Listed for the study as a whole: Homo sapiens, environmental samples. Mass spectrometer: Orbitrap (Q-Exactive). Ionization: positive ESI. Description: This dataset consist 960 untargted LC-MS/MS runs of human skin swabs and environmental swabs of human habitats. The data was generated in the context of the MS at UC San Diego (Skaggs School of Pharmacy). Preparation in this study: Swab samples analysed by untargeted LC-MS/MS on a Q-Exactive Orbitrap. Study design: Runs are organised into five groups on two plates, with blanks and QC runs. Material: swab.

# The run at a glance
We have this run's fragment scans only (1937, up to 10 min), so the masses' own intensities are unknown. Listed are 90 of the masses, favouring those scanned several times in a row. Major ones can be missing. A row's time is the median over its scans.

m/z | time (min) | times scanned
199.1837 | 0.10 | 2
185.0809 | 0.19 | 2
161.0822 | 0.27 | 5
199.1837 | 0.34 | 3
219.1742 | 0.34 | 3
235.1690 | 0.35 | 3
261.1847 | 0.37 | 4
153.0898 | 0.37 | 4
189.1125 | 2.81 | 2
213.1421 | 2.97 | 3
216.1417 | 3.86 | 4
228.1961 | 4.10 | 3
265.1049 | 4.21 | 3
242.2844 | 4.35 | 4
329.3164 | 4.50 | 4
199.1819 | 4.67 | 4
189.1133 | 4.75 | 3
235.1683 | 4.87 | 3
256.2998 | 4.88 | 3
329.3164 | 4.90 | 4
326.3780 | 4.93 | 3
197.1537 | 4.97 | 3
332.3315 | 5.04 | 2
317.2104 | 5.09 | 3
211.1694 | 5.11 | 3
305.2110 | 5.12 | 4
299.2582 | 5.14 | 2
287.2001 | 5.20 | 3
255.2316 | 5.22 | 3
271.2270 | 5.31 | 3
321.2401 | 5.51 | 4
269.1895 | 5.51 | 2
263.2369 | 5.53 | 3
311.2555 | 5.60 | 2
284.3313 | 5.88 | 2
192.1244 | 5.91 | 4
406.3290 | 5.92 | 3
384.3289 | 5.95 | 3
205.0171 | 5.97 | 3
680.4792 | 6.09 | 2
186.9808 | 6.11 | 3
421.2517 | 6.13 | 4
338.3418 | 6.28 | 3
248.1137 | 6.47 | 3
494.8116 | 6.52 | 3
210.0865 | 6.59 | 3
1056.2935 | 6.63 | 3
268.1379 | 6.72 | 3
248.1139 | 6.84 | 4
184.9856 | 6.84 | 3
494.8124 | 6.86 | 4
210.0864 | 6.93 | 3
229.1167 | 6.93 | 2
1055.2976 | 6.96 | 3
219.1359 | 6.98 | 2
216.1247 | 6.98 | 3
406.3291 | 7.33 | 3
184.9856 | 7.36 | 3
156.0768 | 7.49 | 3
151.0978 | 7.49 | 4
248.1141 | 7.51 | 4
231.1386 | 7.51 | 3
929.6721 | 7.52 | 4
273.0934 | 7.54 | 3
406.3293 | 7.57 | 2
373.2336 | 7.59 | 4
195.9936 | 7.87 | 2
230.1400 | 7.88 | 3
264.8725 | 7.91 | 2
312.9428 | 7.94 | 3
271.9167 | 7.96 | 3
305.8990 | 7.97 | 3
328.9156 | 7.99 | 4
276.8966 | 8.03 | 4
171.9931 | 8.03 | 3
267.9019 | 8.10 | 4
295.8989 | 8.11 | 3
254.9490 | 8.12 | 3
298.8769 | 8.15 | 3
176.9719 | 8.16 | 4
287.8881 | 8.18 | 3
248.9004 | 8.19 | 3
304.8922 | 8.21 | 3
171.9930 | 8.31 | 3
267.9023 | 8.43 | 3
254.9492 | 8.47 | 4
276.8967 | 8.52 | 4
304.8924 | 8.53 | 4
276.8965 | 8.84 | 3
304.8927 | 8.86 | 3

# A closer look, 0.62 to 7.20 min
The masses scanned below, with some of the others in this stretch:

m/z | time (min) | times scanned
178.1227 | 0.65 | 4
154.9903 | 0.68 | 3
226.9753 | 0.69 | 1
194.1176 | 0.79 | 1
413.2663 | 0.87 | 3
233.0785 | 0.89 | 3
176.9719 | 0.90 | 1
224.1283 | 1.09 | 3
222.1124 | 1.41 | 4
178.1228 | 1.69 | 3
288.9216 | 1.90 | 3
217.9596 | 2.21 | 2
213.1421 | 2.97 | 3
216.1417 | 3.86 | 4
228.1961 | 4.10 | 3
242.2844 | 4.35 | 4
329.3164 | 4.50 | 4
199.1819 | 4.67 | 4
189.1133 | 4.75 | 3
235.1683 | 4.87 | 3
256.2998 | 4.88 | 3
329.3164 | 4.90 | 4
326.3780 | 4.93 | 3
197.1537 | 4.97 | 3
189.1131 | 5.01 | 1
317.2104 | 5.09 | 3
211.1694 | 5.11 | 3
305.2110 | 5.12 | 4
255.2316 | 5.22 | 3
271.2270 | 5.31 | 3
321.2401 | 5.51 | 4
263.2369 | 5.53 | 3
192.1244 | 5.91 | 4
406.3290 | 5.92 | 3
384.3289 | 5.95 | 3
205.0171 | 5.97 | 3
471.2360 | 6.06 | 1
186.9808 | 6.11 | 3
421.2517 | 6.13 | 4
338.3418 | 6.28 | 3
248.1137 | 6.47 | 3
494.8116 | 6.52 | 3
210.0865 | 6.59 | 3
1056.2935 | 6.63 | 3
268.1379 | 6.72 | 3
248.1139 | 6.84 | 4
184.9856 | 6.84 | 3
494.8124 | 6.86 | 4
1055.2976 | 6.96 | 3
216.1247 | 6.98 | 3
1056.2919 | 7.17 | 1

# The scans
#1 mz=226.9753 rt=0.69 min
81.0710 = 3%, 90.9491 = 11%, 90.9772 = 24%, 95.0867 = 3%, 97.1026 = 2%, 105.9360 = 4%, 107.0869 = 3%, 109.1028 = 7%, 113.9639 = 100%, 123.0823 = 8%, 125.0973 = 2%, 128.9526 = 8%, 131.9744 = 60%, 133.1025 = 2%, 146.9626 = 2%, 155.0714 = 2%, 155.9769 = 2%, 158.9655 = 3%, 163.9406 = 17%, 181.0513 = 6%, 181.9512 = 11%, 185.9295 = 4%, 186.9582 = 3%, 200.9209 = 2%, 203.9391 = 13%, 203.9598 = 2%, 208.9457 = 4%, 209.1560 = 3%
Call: Reads as inorganic or metal-containing ion. Confidence 0.80.

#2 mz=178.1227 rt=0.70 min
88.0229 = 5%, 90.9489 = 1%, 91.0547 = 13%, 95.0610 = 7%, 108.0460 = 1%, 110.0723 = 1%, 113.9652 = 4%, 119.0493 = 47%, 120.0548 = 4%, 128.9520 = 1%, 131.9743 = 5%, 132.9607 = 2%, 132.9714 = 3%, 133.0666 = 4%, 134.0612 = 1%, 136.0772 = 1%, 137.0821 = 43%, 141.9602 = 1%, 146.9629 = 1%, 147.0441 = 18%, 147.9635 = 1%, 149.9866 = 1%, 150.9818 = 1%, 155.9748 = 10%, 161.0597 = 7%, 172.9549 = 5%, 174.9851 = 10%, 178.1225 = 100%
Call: Composition C11H16NO+; not identified further. A better scan would help confirm this.

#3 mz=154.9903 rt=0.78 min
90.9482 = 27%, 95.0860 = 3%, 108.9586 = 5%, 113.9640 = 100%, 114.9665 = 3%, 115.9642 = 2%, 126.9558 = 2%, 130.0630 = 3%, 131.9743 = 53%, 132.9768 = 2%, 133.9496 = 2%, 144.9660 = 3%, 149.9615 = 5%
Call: Reads as inorganic or metal-containing ion. Confidence 0.80.

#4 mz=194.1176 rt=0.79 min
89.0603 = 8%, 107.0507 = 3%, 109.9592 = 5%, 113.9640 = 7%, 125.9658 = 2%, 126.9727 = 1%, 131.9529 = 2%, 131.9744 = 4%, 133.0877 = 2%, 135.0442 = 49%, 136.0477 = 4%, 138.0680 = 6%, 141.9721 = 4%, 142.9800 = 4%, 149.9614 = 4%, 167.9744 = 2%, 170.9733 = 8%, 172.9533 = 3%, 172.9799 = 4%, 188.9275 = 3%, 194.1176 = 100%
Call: Ion formula probably C11H16NO2+. Confidence 0.85.
Peak formulas, by exact mass:
194.1176 = C11H16NO2+ (precursor)
138.0680 = C8H10O2+•
135.0442 = C8H7O2+ (C3H9N lost)
Ranked candidates for C11H16NO2 [M]+:
(4-carboxyphenyl)methyl-trimethylazanium, C[N+](C)(C)Cc1ccc(C(=O)O)cc1 (0.12)
something else (0.88)

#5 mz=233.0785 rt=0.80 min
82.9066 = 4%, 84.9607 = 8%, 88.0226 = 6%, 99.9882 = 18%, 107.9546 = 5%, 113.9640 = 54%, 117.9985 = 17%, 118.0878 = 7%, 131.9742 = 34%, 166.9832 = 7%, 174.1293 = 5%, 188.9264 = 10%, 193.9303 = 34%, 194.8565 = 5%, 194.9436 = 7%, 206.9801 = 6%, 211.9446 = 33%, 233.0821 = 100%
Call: Reads as inorganic or metal-containing ion. Confidence 0.80.

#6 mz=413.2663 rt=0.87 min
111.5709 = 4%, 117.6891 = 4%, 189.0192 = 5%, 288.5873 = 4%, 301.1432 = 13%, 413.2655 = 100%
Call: Composition C24H38NaO4+; not identified further. A better scan would help confirm this.

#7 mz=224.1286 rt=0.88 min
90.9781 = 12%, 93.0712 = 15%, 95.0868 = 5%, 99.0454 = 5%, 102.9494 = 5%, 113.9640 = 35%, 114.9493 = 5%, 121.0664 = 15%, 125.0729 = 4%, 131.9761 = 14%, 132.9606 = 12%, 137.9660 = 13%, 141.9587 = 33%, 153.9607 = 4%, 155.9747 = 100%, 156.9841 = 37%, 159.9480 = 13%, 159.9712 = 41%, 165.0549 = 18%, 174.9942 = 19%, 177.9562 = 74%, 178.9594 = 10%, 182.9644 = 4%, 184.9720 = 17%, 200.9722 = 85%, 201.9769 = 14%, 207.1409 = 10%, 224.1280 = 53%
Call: Ion formula probably C12H18NO3+. A better scan would help confirm this. Some main peaks are unassigned, so the spectrum may be mixed.

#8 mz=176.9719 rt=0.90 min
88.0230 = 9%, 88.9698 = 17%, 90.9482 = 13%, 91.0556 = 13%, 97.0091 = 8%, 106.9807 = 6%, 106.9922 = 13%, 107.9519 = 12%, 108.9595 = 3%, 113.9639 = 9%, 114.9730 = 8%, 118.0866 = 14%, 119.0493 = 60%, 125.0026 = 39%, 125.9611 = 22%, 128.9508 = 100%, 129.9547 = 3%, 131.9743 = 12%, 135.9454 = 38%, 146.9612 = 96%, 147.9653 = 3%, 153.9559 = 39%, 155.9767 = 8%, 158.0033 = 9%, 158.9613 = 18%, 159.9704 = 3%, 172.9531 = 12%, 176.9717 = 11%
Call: Reads as inorganic or metal-containing ion. Confidence 0.80.

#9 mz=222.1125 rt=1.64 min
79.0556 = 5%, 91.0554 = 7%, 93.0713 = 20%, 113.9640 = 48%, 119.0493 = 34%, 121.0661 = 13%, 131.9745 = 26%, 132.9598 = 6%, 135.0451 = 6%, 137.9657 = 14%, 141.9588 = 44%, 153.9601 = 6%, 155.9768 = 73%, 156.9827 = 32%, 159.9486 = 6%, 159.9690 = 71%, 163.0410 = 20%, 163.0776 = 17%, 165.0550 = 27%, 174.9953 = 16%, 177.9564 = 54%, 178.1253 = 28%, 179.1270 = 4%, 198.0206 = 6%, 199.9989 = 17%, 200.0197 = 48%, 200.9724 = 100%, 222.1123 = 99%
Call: Composition C12H16NO3+; not identified further. A better scan would help confirm this. Some main peaks are unassigned, so the spectrum may be mixed.

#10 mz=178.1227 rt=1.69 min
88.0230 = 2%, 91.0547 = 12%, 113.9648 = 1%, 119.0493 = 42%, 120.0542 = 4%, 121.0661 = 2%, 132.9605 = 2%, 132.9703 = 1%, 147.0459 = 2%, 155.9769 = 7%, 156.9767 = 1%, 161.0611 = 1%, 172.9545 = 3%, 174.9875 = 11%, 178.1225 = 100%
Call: Ion formula probably C11H16NO+. Confidence 0.87.
Peak formulas, by exact mass:
178.1225 = C11H16NO+ (precursor)
121.0661 = C8H9O+ (C3H7N lost)
119.0493 = C8H7O+ (C3H9N lost)
91.0547 = C7H7+ (C4H9NO lost)

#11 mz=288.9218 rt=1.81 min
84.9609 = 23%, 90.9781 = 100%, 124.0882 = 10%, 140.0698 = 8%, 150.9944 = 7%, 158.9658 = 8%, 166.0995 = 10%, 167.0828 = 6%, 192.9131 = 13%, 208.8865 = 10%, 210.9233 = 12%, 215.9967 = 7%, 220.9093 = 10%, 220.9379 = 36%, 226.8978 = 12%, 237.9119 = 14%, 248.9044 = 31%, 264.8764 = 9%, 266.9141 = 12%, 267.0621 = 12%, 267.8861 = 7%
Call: Reads as inorganic or metal-containing ion. Confidence 0.80.

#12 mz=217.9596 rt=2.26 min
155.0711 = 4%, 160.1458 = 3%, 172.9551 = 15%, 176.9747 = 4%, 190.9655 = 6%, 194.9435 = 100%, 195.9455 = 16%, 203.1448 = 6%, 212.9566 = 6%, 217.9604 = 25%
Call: Reads as inorganic or metal-containing ion. Confidence 0.80.

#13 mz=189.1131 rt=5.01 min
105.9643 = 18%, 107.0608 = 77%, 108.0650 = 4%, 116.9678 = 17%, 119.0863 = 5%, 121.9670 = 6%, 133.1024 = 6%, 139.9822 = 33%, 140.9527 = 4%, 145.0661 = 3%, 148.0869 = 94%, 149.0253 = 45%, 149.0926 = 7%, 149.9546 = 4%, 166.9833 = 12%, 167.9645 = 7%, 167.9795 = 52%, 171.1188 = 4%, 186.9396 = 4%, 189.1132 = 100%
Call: Composition C10H13N4+; not identified further. A better scan would help confirm this.

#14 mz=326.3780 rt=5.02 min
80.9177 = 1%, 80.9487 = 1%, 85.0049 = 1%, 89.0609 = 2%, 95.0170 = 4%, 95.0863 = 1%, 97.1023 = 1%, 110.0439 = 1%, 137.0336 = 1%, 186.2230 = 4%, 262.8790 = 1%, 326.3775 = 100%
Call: Composition C22H48N+; not identified further.

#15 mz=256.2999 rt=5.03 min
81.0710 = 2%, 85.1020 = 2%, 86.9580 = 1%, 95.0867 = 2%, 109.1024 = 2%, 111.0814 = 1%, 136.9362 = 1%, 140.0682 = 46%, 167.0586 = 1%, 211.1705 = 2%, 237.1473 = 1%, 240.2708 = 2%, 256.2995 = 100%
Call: Composition C17H38N+; not identified further. A better scan would help confirm this.

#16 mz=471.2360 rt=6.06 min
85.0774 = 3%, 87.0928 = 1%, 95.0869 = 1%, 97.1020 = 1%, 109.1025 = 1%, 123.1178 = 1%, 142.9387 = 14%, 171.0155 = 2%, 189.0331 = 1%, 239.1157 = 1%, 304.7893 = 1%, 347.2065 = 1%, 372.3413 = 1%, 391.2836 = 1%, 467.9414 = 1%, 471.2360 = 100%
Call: By mass alone: 123.1178 C9H15+, 97.1020 C7H13+. No confident formula. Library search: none.

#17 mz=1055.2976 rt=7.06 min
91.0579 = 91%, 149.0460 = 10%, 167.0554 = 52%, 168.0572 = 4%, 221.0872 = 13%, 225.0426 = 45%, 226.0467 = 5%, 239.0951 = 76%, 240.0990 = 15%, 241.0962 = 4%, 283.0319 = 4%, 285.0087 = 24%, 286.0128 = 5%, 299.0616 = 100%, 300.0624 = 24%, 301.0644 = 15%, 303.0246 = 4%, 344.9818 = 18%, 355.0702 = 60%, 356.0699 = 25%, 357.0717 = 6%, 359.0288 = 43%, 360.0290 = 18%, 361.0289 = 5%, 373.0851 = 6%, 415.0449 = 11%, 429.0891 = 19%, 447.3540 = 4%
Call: Reads as siloxane background ion. Confidence 0.95.

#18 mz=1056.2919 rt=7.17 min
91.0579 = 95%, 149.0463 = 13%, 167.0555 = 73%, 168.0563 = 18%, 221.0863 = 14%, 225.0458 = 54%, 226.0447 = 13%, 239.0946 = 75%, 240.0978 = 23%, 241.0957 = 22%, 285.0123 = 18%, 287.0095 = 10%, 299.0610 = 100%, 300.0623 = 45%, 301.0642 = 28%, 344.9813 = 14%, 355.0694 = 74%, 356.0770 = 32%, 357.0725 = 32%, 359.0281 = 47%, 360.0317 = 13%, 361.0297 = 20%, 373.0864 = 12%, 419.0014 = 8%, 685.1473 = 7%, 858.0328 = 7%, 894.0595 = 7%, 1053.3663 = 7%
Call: Reads as siloxane background ion. Confidence 0.95.

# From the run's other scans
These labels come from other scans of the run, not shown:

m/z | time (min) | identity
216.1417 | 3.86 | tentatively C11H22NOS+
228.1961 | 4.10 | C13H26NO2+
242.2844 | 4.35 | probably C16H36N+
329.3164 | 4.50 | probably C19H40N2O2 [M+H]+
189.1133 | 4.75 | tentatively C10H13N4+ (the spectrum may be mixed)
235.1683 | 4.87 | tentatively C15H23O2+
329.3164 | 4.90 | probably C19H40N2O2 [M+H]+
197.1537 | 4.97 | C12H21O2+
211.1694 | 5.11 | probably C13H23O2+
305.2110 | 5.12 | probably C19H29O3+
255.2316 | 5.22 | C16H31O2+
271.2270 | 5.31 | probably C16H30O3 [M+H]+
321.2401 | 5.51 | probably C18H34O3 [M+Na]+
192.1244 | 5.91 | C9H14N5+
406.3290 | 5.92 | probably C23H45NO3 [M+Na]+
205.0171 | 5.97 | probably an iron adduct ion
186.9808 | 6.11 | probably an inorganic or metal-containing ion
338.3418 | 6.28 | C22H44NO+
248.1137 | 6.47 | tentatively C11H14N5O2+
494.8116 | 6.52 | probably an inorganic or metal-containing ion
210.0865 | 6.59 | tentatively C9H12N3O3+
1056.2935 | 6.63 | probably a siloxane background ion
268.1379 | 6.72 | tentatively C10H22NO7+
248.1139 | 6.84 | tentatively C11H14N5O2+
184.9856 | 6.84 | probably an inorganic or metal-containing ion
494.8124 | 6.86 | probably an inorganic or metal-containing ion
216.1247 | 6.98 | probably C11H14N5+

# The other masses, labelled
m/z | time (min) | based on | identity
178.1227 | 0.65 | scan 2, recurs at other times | probably C11H16NO+ (perhaps background, or a peak's tail)
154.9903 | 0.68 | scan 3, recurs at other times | probably an inorganic or metal-containing ion (perhaps background, or a peak's tail)
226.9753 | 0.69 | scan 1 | probably an inorganic or metal-containing ion
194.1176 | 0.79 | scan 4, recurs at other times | tentatively C11H16NO2+ (perhaps background, or a peak's tail)
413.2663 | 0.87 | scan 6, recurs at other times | probably C24H38NaO4+ (perhaps background, or a peak's tail)
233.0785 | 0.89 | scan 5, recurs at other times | probably an inorganic or metal-containing ion (perhaps background, or a peak's tail)
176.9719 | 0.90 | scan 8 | probably an inorganic or metal-containing ion
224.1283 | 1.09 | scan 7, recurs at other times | tentatively C12H18NO3+ (the spectrum may be mixed) (perhaps background, or a peak's tail)
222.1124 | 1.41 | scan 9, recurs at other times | probably C12H16NO3+ (the spectrum may be mixed) (perhaps background, or a peak's tail)
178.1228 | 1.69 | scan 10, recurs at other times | tentatively C11H16NO+ (perhaps background, or a peak's tail)
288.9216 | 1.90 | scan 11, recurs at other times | probably an inorganic or metal-containing ion (perhaps background, or a peak's tail)
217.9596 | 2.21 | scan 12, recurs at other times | probably an inorganic or metal-containing ion (perhaps background, or a peak's tail)
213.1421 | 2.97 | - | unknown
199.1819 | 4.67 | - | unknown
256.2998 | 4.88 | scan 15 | probably C17H38N+
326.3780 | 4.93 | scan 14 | probably C22H48N+
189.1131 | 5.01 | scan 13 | probably C10H13N4+
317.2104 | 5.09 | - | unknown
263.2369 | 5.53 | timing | probably [M+H-2H2O]+ of the molecule that gives 321.2401 (C18H34O3)
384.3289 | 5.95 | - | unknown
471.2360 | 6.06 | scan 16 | unknown
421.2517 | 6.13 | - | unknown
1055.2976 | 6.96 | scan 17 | probably a siloxane background ion
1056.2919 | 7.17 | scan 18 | probably a siloxane background ion

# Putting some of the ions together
- At 5.51 min, 2 masses probably come from one molecule, C18H34O3: 321.2401 [M+Na]+ and 263.2369 [M+H-2H2O]+.